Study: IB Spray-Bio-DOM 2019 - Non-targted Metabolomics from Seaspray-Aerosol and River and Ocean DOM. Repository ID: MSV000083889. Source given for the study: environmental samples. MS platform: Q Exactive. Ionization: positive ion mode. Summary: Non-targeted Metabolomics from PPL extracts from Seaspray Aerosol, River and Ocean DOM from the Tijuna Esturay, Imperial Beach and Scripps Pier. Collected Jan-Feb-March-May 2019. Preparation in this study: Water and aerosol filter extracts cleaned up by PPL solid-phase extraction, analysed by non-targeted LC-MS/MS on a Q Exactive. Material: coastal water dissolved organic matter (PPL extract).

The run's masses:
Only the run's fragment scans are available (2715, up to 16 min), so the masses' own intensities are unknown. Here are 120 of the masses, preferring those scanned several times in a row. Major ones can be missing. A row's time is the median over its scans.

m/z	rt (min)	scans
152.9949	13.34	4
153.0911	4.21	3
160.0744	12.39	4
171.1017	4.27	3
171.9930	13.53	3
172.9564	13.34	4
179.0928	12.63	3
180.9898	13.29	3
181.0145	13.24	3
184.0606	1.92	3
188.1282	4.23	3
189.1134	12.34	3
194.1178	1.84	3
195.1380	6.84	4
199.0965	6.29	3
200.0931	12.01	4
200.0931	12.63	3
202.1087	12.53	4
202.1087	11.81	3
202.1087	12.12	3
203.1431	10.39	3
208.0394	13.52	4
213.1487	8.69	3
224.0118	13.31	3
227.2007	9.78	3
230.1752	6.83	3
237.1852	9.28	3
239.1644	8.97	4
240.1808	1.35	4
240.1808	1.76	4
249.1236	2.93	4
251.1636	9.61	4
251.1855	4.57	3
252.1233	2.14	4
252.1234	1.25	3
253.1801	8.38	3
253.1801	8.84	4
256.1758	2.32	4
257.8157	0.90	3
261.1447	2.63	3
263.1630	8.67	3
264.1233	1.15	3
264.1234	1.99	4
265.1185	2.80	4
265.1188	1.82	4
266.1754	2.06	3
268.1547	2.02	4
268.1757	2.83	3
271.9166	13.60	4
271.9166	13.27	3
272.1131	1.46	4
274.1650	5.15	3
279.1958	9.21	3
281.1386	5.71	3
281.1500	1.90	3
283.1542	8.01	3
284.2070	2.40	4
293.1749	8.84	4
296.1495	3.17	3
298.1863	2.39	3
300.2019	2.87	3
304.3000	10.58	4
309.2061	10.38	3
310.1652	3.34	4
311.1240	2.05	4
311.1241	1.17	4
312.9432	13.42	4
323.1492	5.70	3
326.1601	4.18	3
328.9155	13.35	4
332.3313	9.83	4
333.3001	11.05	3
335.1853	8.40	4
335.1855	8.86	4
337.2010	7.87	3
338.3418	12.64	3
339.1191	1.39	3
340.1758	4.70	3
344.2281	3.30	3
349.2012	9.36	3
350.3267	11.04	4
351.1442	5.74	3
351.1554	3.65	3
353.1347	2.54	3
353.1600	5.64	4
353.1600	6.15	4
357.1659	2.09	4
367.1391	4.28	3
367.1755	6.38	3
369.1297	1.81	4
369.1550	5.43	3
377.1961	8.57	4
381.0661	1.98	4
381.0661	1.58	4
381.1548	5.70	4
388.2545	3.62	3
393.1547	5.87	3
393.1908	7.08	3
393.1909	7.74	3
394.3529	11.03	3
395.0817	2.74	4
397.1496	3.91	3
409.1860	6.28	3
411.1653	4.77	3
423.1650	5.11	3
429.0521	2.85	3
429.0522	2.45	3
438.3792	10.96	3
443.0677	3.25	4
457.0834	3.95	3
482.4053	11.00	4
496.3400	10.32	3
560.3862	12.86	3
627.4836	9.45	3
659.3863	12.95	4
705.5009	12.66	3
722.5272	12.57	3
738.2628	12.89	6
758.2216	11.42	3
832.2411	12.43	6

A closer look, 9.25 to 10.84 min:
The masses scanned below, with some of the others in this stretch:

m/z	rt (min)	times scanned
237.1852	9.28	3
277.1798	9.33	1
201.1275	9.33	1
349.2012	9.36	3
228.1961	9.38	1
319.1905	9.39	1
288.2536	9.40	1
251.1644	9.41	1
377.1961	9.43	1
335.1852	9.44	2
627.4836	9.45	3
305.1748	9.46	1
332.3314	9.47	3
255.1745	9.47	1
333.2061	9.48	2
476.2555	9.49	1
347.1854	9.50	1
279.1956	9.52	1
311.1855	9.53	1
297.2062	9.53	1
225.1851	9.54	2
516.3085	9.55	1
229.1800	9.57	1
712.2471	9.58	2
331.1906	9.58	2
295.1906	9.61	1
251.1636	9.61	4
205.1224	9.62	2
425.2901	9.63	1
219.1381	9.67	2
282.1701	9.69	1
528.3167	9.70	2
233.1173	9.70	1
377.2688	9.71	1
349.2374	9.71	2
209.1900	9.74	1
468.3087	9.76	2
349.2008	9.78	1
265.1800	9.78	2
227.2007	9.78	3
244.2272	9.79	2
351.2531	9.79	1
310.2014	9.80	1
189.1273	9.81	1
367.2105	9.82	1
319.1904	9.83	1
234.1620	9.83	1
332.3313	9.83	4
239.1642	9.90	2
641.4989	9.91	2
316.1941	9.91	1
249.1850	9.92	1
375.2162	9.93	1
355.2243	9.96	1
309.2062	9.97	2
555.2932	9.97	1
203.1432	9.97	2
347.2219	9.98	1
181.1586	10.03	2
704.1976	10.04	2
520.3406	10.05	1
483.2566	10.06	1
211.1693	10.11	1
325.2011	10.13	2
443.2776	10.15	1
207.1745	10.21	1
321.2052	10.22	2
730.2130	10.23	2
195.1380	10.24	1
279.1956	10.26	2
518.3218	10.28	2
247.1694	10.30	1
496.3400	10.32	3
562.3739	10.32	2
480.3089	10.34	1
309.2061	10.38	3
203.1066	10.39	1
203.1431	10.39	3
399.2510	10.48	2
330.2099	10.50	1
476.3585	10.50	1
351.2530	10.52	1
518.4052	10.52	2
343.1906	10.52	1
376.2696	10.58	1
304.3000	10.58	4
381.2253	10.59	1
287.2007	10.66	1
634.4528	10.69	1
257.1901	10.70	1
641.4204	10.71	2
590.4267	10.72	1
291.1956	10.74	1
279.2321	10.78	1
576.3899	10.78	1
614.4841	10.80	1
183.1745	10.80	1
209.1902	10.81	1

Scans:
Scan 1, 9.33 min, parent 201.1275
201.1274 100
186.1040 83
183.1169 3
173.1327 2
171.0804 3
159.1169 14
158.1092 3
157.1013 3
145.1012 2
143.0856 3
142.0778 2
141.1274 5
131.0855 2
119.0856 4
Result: The ion is C14H17O+. (p = 0.97).
Peak formulas, by exact mass: 201.1274: precursor | 186.1040: C13H14O+• | 183.1169: C14H15+ | 159.1169: C12H15+ | 143.0856: C11H11+ | 119.0856: C9H11+

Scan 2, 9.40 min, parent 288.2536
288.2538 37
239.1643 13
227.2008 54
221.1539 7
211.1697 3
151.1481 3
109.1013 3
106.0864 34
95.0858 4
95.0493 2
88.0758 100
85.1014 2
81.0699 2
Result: Ion C16H34NO3+, likely [M+H]+ of C16H33NO3; structure open. (p = 0.99). Class: Fatty Acyls.
Peak formulas, by exact mass: 288.2538: precursor | 227.2008: C14H27O2+ | 106.0864: C4H12NO2+ | 95.0858: C7H11+ | 88.0758: C4H10NO+

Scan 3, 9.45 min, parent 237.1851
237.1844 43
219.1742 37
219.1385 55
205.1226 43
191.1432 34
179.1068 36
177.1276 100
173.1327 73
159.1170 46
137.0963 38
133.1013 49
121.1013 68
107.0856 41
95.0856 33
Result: The ion is C15H25O2+. (p = 1.00).
Peak formulas, by exact mass: 237.1844: precursor | 219.1742: C15H23O+ | 191.1432: C13H19O+ | 179.1068: C11H15O2+ | 177.1276: C12H17O+ | 173.1327: C13H17+ | 159.1170: C12H15+ | 137.0963: C9H13O+ | 133.1013: C10H13+ | 107.0856: C8H11+ | 95.0856: C7H11+

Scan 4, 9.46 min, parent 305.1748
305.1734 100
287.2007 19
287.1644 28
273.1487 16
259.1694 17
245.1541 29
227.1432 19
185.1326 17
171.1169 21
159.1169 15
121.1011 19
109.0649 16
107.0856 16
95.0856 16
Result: The ion is C18H25O4+. (p = 1.00).
Peak formulas, by exact mass: 305.1734: precursor | 287.1644: C18H23O3+ | 273.1487: C17H21O3+ | 259.1694: C17H23O2+ | 245.1541: C16H21O2+ | 227.1432: C16H19O+ | 185.1326: C14H17+ | 171.1169: C13H15+ | 159.1169: C12H15+ | 109.0649: C7H9O+ | 107.0856: C8H11+ | 95.0856: C7H11+

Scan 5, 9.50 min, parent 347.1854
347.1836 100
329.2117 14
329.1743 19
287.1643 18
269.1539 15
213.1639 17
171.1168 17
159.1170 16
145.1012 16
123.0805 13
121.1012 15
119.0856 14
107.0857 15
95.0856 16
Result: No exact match. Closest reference: 4-acetyloxy-8-(3-oxo-2-pent-2-enylcyclopenten-1-yl)octanoic acid, CCC=CCC1=C(CCCCC(CCC(=O)O)OC(C)=O)CCC1=O ([M+H]+ 351.2166), shifted by -4.0313 (-H4). Likely C20H26O5, observed as [M+H]+. Treat the relationship as a lead only.
Peak formulas, by exact mass: 347.1836: precursor | 287.1643: C18H23O3+ | 269.1539: C18H21O2+ | 213.1639: C16H21+ | 171.1168: C13H15+ | 159.1170: C12H15+ | 145.1012: C11H13+ | 119.0856: C9H11+ | 107.0857: C8H11+ | 95.0856: C7H11+

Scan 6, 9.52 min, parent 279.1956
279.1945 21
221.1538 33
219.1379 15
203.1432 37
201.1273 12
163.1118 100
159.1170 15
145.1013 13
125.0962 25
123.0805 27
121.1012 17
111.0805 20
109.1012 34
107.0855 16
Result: The ion is C17H27O3+. (p = 1.00).
Peak formulas, by exact mass: 279.1945: precursor | 221.1538: C14H21O2+ | 219.1379: C14H19O2+ | 203.1432: C14H19O+ | 201.1273: C14H17O+ | 163.1118: C11H15O+ | 159.1170: C12H15+ | 145.1013: C11H13+ | 125.0962: C8H13O+ | 111.0805: C7H11O+ | 109.1012: C8H13+ | 107.0855: C8H11+

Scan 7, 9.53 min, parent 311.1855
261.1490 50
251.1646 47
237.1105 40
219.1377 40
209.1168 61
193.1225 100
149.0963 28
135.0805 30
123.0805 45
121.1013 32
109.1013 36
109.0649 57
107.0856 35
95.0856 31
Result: The ion is C17H27O5+. (p = 1.00).
Peak formulas, by exact mass: 261.1490: C16H21O3+ | 251.1646: C15H23O3+ | 219.1377: C14H19O2+ | 209.1168: C12H17O3+ | 193.1225: C12H17O2+ | 149.0963: C10H13O+ | 135.0805: C9H11O+ | 109.1013: C8H13+ | 109.0649: C7H9O+ | 107.0856: C8H11+ | 95.0856: C7H11+

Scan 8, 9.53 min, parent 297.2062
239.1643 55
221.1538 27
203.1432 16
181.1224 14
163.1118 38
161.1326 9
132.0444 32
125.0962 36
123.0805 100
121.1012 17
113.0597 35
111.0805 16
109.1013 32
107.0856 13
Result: Best ion formula, uncertain: C17H29O4+. (p = 0.79).
Peak formulas, by exact mass: 239.1643: C14H23O3+ | 221.1538: C14H21O2+ | 203.1432: C14H19O+ | 181.1224: C11H17O2+ | 163.1118: C11H15O+ | 161.1326: C12H17+ | 125.0962: C8H13O+ | 113.0597: C6H9O2+ | 111.0805: C7H11O+ | 109.1013: C8H13+ | 107.0856: C8H11+

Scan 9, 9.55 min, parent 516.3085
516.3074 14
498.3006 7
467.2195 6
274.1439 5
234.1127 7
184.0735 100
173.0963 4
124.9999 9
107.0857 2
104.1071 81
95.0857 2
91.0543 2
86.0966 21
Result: [M+H]+ of LPC 18:4, C26H46NO7P (rule-based lipid annotation).
Peak formulas, by exact mass: 516.3074: precursor | 274.1439: C16H20NO3+ | 234.1127: C13H16NO3+ | 184.0735: C5H15NO4P+ | 124.9999: C2H6O4P+ | 104.1071: C5H14NO+ | 86.0966: C5H12N+

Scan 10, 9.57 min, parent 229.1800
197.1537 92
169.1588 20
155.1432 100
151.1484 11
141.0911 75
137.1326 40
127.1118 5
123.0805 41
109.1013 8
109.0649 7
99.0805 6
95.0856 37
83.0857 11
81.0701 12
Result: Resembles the [M+H]+ spectrum of Methyl jasmonate (CCC=CCC1C(=O)CCC1CC(=O)OC, m/z 225.1485); the precursor differs by +H4. Formula C13H24O3, [M+H]+. The link is tentative.
Peak formulas, by exact mass: 197.1537: C12H21O2+ | 169.1588: C11H21O+ | 155.1432: C10H19O+ | 151.1484: C11H19+ | 141.0911: C8H13O2+ | 137.1326: C10H17+ | 127.1118: C8H15O+ | 109.1013: C8H13+ | 109.0649: C7H9O+ | 99.0805: C6H11O+ | 95.0856: C7H11+ | 83.0857: C6H11+ | 81.0701: C6H9+

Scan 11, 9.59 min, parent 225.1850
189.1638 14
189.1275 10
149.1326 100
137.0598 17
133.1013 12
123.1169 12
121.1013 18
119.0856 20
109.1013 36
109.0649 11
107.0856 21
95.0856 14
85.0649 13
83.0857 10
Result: The ion is C14H25O2+. (p = 0.99).
Peak formulas, by exact mass: 189.1638: C14H21+ | 149.1326: C11H17+ | 123.1169: C9H15+ | 119.0856: C9H11+ | 109.1013: C8H13+ | 109.0649: C7H9O+ | 107.0856: C8H11+ | 95.0856: C7H11+ | 85.0649: C5H9O+ | 83.0857: C6H11+

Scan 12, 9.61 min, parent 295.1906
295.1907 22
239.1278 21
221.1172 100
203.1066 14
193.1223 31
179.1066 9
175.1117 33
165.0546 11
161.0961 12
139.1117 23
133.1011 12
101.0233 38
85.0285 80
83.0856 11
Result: Ion C17H27O4+, likely [M+H]+ of C17H26O4; structure open. (p = 0.87).
Peak formulas, by exact mass: 295.1907: precursor | 239.1278: C13H19O4+ | 221.1172: C13H17O3+ | 193.1223: C12H17O2+ | 179.1066: C11H15O2+ | 175.1117: C12H15O+ | 165.0546: C9H9O3+ | 161.0961: C11H13O+ | 139.1117: C9H15O+ | 133.1011: C10H13+ | 101.0233: C4H5O3+ | 85.0285: C4H5O2+ | 83.0856: C6H11+

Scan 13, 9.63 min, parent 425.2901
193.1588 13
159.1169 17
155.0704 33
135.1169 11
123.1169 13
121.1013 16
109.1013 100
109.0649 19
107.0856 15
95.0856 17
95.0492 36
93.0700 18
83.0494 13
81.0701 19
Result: Ion C24H41O6+, likely [M+H]+ of C24H40O6; structure open. (p = 0.93).
Peak formulas, by exact mass: 193.1588: C13H21O+ | 159.1169: C12H15+ | 155.0704: C8H11O3+ | 135.1169: C10H15+ | 123.1169: C9H15+ | 109.1013: C8H13+ | 109.0649: C7H9O+ | 107.0856: C8H11+ | 95.0856: C7H11+ | 95.0492: C6H7O+ | 93.0700: C7H9+ | 83.0494: C5H7O+ | 81.0701: C6H9+

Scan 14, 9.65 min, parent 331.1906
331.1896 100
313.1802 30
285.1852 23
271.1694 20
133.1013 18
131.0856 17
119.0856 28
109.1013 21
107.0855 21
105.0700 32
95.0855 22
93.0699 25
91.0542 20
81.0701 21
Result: The ion is C20H27O4+. (p = 1.00).
Peak formulas, by exact mass: 331.1896: precursor | 313.1802: C20H25O3+ | 285.1852: C19H25O2+ | 271.1694: C18H23O2+ | 133.1013: C10H13+ | 131.0856: C10H11+ | 119.0856: C9H11+ | 109.1013: C8H13+ | 107.0855: C8H11+ | 105.0700: C8H9+ | 95.0855: C7H11+ | 93.0699: C7H9+ | 91.0542: C7H7+ | 81.0701: C6H9+

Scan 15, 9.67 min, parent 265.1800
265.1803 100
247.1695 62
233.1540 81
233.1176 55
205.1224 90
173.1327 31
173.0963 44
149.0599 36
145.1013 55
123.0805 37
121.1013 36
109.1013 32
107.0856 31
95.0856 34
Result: The ion is C16H25O3+. (p = 1.00).
Peak formulas, by exact mass: 265.1803: precursor | 247.1695: C16H23O2+ | 233.1540: C15H21O2+ | 205.1224: C13H17O2+ | 173.1327: C13H17+ | 149.0599: C9H9O2+ | 145.1013: C11H13+ | 109.1013: C8H13+ | 107.0856: C8H11+ | 95.0856: C7H11+

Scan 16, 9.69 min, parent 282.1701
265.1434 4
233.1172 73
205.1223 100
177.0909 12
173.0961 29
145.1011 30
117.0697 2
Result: The ion is C15H24NO4+. (p = 1.00).
Peak formulas, by exact mass: 265.1434: C15H21O4+ | 233.1172: C14H17O3+ | 205.1223: C13H17O2+ | 177.0909: C11H13O2+ | 173.0961: C12H13O+ | 145.1011: C11H13+

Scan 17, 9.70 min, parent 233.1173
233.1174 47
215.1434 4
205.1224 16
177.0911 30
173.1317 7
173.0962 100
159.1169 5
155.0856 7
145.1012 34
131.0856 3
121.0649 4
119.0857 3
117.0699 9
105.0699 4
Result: Level 3: related to the [M+H-H2O]+ ion of Ibuprofen carboxy acid, CC(Cc1ccc(C(C)C(=O)O)cc1)C(=O)O, with +CH2 (+14.0157 Da). Ion formula C14H17O3+. The formula is firmer than the structure.
Peak formulas, by exact mass: 233.1174: precursor | 205.1224: C13H17O2+ | 177.0911: C11H13O2+ | 173.0962: C12H13O+ | 159.1169: C12H15+ | 155.0856: C12H11+ | 145.1012: C11H13+ | 131.0856: C10H11+ | 121.0649: C8H9O+ | 117.0699: C9H9+

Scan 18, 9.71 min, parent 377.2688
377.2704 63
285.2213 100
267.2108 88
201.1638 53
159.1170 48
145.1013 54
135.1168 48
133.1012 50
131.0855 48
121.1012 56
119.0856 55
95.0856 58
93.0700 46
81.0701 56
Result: The ion is C23H37O4+. (p = 1.00).
Peak formulas, by exact mass: 377.2704: precursor | 285.2213: C20H29O+ | 267.2108: C20H27+ | 201.1638: C15H21+ | 159.1170: C12H15+ | 145.1013: C11H13+ | 135.1168: C10H15+ | 133.1012: C10H13+ | 131.0855: C10H11+ | 119.0856: C9H11+ | 95.0856: C7H11+ | 93.0700: C7H9+ | 81.0701: C6H9+

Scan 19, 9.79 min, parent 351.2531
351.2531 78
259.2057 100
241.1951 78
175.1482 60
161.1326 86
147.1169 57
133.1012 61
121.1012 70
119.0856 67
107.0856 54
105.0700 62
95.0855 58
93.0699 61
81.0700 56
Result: A weak lead: MG 18:4, C21H34O4, [M+H]+. (p = 0.70).
Peak formulas, by exact mass: 351.2531: precursor | 259.2057: C18H27O+ | 241.1951: C18H25+ | 175.1482: C13H19+ | 161.1326: C12H17+ | 147.1169: C11H15+ | 133.1012: C10H13+ | 119.0856: C9H11+ | 107.0856: C8H11+ | 105.0700: C8H9+ | 95.0855: C7H11+ | 93.0699: C7H9+ | 81.0700: C6H9+

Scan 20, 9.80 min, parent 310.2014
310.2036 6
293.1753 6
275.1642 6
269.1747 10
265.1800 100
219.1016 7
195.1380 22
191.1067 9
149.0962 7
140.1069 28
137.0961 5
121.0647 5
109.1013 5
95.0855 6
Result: The ion is C17H28NO4+. (p = 0.99).
Peak formulas, by exact mass: 310.2036: precursor | 293.1753: C17H25O4+ | 275.1642: C17H23O3+ | 269.1747: C15H25O4+ | 265.1800: C16H25O3+ | 195.1380: C12H19O2+ | 191.1067: C12H15O2+ | 149.0962: C10H13O+ | 137.0961: C9H13O+ | 121.0647: C8H9O+ | 109.1013: C8H13+ | 95.0855: C7H11+

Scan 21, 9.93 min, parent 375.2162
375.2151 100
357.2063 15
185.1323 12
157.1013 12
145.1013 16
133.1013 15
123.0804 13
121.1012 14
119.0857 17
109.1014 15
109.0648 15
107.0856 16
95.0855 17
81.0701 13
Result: The ion is C22H31O5+. (p = 1.00).
Peak formulas, by exact mass: 375.2151: precursor | 357.2063: C22H29O4+ | 185.1323: C14H17+ | 157.1013: C12H13+ | 145.1013: C11H13+ | 133.1013: C10H13+ | 119.0857: C9H11+ | 109.1014: C8H13+ | 109.0648: C7H9O+ | 107.0856: C8H11+ | 95.0855: C7H11+ | 81.0701: C6H9+

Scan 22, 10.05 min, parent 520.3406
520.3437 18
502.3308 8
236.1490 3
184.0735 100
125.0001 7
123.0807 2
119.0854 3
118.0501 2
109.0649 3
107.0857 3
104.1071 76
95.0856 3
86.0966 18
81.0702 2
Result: Lipid: LPC 18:2 (C26H50NO7P, [M+H]+).
Peak formulas, by exact mass: 520.3437: precursor | 502.3308: C26H49NO6P+ | 184.0735: C5H15NO4P+ | 125.0001: C2H6O4P+ | 104.1071: C5H14NO+ | 86.0966: C5H12N+

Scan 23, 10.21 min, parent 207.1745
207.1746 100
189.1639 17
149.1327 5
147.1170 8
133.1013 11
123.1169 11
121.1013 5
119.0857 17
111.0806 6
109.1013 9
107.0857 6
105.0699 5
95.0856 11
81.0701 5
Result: The ion is C14H23O+. (p = 1.00).
Peak formulas, by exact mass: 207.1746: precursor | 189.1639: C14H21+ | 149.1327: C11H17+ | 147.1170: C11H15+ | 133.1013: C10H13+ | 123.1169: C9H15+ | 119.0857: C9H11+ | 111.0806: C7H11O+ | 109.1013: C8H13+ | 107.0857: C8H11+ | 105.0699: C8H9+ | 95.0856: C7H11+ | 81.0701: C6H9+

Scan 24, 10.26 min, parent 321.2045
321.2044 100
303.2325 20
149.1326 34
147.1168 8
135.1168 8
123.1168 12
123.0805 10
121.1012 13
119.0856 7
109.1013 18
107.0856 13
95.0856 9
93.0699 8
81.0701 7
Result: Fragments with one fitting formula: 149.1326 C11H17+, 147.1168 C11H15+, 135.1168 C10H15+, 123.1168 C9H15+, 119.0856 C9H11+, 109.1013 C8H13+, 107.0856 C8H11+, 95.0856 C7H11+, 93.0699 C7H9+, 81.0701 C6H9+. Formula: undetermined. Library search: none.

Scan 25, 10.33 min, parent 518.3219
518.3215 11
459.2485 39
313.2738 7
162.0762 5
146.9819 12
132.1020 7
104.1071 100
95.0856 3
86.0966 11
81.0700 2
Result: Lipid LPC 16:0 (C24H50NO7P, [M+Na]+), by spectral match. (lysophosphatidylcholine).
Peak formulas, by exact mass: 518.3215: precursor | 459.2485: C21H41NaO7P+ | 313.2738: C19H37O3+ | 146.9819: C2H5NaO4P+ | 104.1071: C5H14NO+ | 95.0856: C7H11+ | 86.0966: C5H12N+ | 81.0700: C6H9+

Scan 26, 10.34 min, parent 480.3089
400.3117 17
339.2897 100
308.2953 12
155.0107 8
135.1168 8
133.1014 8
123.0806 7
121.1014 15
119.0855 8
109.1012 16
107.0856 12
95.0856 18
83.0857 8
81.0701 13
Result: [M+H]+ of LPE 18:1, C23H46NO7P (rule-based lipid annotation).
Peak formulas, by exact mass: 339.2897: C21H39O3+ | 308.2953: C20H38NO+ | 155.0107: C3H8O5P+ | 135.1168: C10H15+ | 133.1014: C10H13+ | 119.0855: C9H11+ | 109.1012: C8H13+ | 107.0856: C8H11+ | 95.0856: C7H11+ | 83.0857: C6H11+ | 81.0701: C6H9+

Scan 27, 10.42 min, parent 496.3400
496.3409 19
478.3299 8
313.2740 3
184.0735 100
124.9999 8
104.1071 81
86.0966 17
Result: Elutes with scan 25, and the two masses fit one molecule, C24H50NO7P, as [M+Na]+ there and [M+H]+ here. lysophosphatidylcholine; LPC 16:0; C24H50NO7P; [M+H]+.
Peak formulas, by exact mass: 496.3409: precursor | 478.3299: C24H49NO6P+ | 184.0735: C5H15NO4P+ | 124.9999: C2H6O4P+ | 104.1071: C5H14NO+ | 86.0966: C5H12N+

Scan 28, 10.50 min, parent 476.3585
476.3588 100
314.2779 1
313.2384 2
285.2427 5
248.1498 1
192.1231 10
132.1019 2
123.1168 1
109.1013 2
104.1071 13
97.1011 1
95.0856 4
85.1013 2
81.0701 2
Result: Best ion formula, uncertain: C25H50NO7+. (p = 0.61).
Peak formulas, by exact mass: 476.3588: precursor | 313.2384: C18H33O4+ | 285.2427: C17H33O3+ | 248.1498: C11H22NO5+ | 192.1231: C8H18NO4+ | 132.1019: C6H14NO2+ | 123.1168: C9H15+ | 109.1013: C8H13+ | 104.1071: C5H14NO+ | 97.1011: C7H13+ | 95.0856: C7H11+ | 85.1013: C6H13+ | 81.0701: C6H9+
Possible structures for C25H49NO7 [M+H]+ (probability): CCCCCCCCCCCCCC(=O)OCC(O)COCC(OCC[N+](C)(C)C)C(=O)[O-] (in silico): 0.15 | none of these: 0.85

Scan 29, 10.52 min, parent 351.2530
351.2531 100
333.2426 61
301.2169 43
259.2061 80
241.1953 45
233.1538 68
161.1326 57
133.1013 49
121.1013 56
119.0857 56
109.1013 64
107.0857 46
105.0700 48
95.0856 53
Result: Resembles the [M+H]+ spectrum of 5-[5-(acetyloxymethyl)-1,2,4a-trimethyl-7-oxo-3,4,8,8a-tetrahydro-2H-naphthalen-1-yl]-3-methylpentanoic acid (CC(=O)OCC1=CC(=O)CC2C1(C)CCC(C)C2(C)CCC(C)CC(=O)O, m/z 379.2479); the precursor differs by -CO. That gives C21H34O4 ([M+H]+). The link is tentative.
Peak formulas, by exact mass: 351.2531: precursor | 301.2169: C20H29O2+ | 259.2061: C18H27O+ | 241.1953: C18H25+ | 161.1326: C12H17+ | 133.1013: C10H13+ | 119.0857: C9H11+ | 109.1013: C8H13+ | 107.0857: C8H11+ | 105.0700: C8H9+ | 95.0856: C7H11+

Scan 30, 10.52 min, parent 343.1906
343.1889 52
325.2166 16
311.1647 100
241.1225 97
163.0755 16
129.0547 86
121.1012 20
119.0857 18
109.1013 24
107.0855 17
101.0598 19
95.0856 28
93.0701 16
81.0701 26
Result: The ion is C21H27O4+. (p = 1.00).
Peak formulas, by exact mass: 343.1889: precursor | 311.1647: C20H23O3+ | 241.1225: C16H17O2+ | 163.0755: C10H11O2+ | 129.0547: C6H9O3+ | 119.0857: C9H11+ | 109.1013: C8H13+ | 107.0855: C8H11+ | 101.0598: C5H9O2+ | 95.0856: C7H11+ | 93.0701: C7H9+ | 81.0701: C6H9+

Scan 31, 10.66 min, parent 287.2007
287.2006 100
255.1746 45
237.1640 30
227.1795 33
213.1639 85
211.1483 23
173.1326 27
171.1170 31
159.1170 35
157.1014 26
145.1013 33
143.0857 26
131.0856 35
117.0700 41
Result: The ion is C19H27O2+. (p = 1.00).
Peak formulas, by exact mass: 287.2006: precursor | 255.1746: C18H23O+ | 237.1640: C18H21+ | 227.1795: C17H23+ | 213.1639: C16H21+ | 211.1483: C16H19+ | 173.1326: C13H17+ | 171.1170: C13H15+ | 159.1170: C12H15+ | 157.1014: C12H13+ | 145.1013: C11H13+ | 143.0857: C11H11+ | 131.0856: C10H11+ | 117.0700: C9H9+

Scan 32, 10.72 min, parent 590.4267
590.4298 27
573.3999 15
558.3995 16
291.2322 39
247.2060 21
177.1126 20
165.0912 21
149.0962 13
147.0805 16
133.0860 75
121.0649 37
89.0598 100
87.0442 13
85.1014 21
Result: The ion is C31H60NO9+. (p = 1.00). Class: Phenol ethers.
Peak formulas, by exact mass: 590.4298: precursor | 573.3999: C31H57O9+ | 558.3995: C30H56NO8+ | 291.2322: C19H31O2+ | 247.2060: C17H27O+ | 165.0912: C10H13O2+ | 149.0962: C10H13O+ | 147.0805: C10H11O+ | 121.0649: C8H9O+ | 87.0442: C4H7O2+ | 85.1014: C6H13+

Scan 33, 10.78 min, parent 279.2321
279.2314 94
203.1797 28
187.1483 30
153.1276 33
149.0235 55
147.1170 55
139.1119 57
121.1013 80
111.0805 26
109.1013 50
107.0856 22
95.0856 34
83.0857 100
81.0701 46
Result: The ion is C18H31O2+. May be an in-source fragment. (p = 0.99).
Peak formulas, by exact mass: 279.2314: precursor | 203.1797: C15H23+ | 153.1276: C10H17O+ | 147.1170: C11H15+ | 139.1119: C9H15O+ | 111.0805: C7H11O+ | 109.1013: C8H13+ | 107.0856: C8H11+ | 95.0856: C7H11+ | 83.0857: C6H11+ | 81.0701: C6H9+

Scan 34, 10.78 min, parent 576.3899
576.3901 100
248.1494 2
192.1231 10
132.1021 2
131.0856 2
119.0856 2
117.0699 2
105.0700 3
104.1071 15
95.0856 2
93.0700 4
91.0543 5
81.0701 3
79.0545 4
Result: The ion is C33H54NO7+. (p = 0.99).
Peak formulas, by exact mass: 576.3901: precursor | 248.1494: C11H22NO5+ | 192.1231: C8H18NO4+ | 132.1021: C6H14NO2+ | 131.0856: C10H11+ | 119.0856: C9H11+ | 117.0699: C9H9+ | 105.0700: C8H9+ | 104.1071: C5H14NO+ | 95.0856: C7H11+ | 93.0700: C7H9+ | 91.0543: C7H7+ | 81.0701: C6H9+ | 79.0545: C6H7+

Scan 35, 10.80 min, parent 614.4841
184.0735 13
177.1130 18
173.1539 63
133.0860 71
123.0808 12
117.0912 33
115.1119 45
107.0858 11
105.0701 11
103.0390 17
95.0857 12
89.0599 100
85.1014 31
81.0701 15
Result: Ion C31H68NO10+, likely [M+NH4]+ of C31H64O10; structure open. (p = 0.89).
Peak formulas, by exact mass: 177.1130: C8H17O4+ | 173.1539: C10H21O2+ | 133.0860: C6H13O3+ | 117.0912: C6H13O2+ | 115.1119: C7H15O+ | 107.0858: C8H11+ | 105.0701: C8H9+ | 103.0390: C4H7O3+ | 95.0857: C7H11+ | 89.0599: C4H9O2+ | 85.1014: C6H13+ | 81.0701: C6H9+
Possible structures for C31H64O10 [M+NH4]+ (probability): CCCCOCC(C)OCC(C)OCC(C)OCC(C)OCC(C)OCC(C)OCC(C)OCC(C)OCC(C)O: 0.43 | CCCCOC(C)COC(C)COC(C)COC(C)COC(C)COC(C)COC(C)COC(C)COC(C)CO: 0.14 | none of these: 0.43

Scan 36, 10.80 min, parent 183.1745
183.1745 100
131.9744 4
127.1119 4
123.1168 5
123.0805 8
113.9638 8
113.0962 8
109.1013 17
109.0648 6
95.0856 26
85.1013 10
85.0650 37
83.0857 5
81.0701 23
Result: Ion C12H23O+, likely [M+H]+ of C12H22O; structure open. (p = 0.86).
Peak formulas, by exact mass: 183.1745: precursor | 127.1119: C8H15O+ | 123.1168: C9H15+ | 113.0962: C7H13O+ | 109.1013: C8H13+ | 95.0856: C7H11+ | 85.1013: C6H13+ | 85.0650: C5H9O+ | 83.0857: C6H11+ | 81.0701: C6H9+
Possible structures for C12H22O [M+H]+ (probability): 2-methylundec-2-en-4-one, CCCCCCCC(=O)C=C(C)C: 0.18 | 3-methylundec-2-en-4-one, CC=C(C)C(=O)CCCCCCC: 0.04 | none of these: 0.78

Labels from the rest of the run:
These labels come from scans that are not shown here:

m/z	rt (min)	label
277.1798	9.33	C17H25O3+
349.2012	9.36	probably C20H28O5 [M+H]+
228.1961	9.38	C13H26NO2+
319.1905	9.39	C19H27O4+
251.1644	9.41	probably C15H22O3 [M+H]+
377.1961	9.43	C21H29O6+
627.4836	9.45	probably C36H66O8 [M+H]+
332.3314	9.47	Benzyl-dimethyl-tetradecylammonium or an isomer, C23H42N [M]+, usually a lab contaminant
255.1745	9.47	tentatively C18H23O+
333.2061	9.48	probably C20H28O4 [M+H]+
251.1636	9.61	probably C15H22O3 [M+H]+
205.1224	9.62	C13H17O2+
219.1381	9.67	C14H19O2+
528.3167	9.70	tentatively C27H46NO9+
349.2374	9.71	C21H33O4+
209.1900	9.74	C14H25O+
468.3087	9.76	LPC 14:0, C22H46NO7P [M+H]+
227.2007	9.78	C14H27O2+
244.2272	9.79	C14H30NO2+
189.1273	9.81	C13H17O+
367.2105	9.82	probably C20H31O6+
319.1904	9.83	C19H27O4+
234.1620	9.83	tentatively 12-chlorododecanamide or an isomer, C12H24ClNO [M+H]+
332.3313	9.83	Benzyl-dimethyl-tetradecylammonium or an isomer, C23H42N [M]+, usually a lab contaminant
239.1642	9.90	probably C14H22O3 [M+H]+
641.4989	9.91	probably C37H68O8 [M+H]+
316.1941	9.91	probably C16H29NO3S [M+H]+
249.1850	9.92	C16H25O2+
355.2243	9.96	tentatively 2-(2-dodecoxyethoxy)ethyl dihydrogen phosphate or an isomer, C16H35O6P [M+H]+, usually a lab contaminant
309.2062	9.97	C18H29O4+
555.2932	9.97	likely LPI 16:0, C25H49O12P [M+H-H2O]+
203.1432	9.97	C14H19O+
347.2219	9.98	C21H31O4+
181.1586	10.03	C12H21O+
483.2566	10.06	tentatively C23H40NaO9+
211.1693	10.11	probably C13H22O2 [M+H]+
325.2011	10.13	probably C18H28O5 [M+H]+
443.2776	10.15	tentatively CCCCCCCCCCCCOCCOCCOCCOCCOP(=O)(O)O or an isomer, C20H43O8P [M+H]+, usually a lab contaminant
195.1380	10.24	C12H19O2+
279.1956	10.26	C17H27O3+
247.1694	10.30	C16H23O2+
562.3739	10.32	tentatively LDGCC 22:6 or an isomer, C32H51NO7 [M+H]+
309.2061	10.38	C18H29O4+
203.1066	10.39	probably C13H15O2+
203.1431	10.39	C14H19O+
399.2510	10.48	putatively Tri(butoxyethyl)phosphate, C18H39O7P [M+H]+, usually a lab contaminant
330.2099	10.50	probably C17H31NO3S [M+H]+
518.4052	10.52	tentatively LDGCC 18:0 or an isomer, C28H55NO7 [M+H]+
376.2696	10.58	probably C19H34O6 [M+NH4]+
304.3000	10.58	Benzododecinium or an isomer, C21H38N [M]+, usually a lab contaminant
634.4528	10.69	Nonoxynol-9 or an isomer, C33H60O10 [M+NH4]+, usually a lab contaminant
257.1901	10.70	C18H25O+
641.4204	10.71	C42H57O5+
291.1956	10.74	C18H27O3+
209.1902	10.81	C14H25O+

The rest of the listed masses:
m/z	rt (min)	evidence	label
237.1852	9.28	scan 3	C15H25O2+
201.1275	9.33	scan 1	C14H17O+
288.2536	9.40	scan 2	probably C16H33NO3 [M+H]+
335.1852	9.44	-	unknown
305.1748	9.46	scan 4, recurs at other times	C18H25O4+ (perhaps background, or a peak's tail)
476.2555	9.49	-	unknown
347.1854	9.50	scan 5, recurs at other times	probably C20H26O5 [M+H]+ (perhaps background, or a peak's tail)
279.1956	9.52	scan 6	C17H27O3+
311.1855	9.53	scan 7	C17H27O5+
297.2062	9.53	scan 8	tentatively C17H29O4+
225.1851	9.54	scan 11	C14H25O2+
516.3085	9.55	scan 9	LPC 18:4, C26H46NO7P [M+H]+
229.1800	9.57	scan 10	probably C13H24O3 [M+H]+
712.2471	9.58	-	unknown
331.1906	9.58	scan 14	C20H27O4+
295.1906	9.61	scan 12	probably C17H26O4 [M+H]+
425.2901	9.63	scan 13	probably C24H40O6 [M+H]+
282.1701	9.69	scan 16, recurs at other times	C15H24NO4+ (perhaps background, or a peak's tail)
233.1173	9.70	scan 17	C14H17O3+
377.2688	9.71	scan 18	C23H37O4+
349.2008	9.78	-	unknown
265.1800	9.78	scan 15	C16H25O3+
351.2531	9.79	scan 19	tentatively MG 18:4, C21H34O4 [M+H]+
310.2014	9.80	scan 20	C17H28NO4+
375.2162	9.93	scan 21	C22H31O5+
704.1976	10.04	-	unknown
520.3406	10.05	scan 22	LPC 18:2, C26H50NO7P [M+H]+
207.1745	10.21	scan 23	C14H23O+
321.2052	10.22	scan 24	unknown
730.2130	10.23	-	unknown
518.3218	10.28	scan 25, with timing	probably [M+Na]+ of the molecule that gives 496.3400 (LPC 16:0)
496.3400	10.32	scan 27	LPC 16:0, C24H50NO7P [M+H]+
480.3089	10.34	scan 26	LPE 18:1, C23H46NO7P [M+H]+
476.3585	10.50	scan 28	tentatively C25H50NO7+
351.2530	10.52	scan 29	probably C21H34O4 [M+H]+
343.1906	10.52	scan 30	C21H27O4+
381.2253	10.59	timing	probably [M+Na]+ of the molecule that gives 376.2696 (C19H34O6)
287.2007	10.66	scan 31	C19H27O2+
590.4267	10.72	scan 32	C31H60NO9+, in a PEG-type series, so probably a contaminant
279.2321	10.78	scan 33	C18H31O2+
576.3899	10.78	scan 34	C33H54NO7+
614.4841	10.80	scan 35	probably C31H64O10 [M+NH4]+
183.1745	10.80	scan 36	probably C12H22O [M+H]+

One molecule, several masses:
- At 10.32 min, 2 masses probably come from one molecule, LPC 16:0 (C24H50NO7P): 496.3400 [M+H]+ and 518.3218 [M+Na]+.
- At 10.58 min, 2 masses probably come from one molecule, C19H34O6: 376.2696 [M+NH4]+ and 381.2253 [M+Na]+.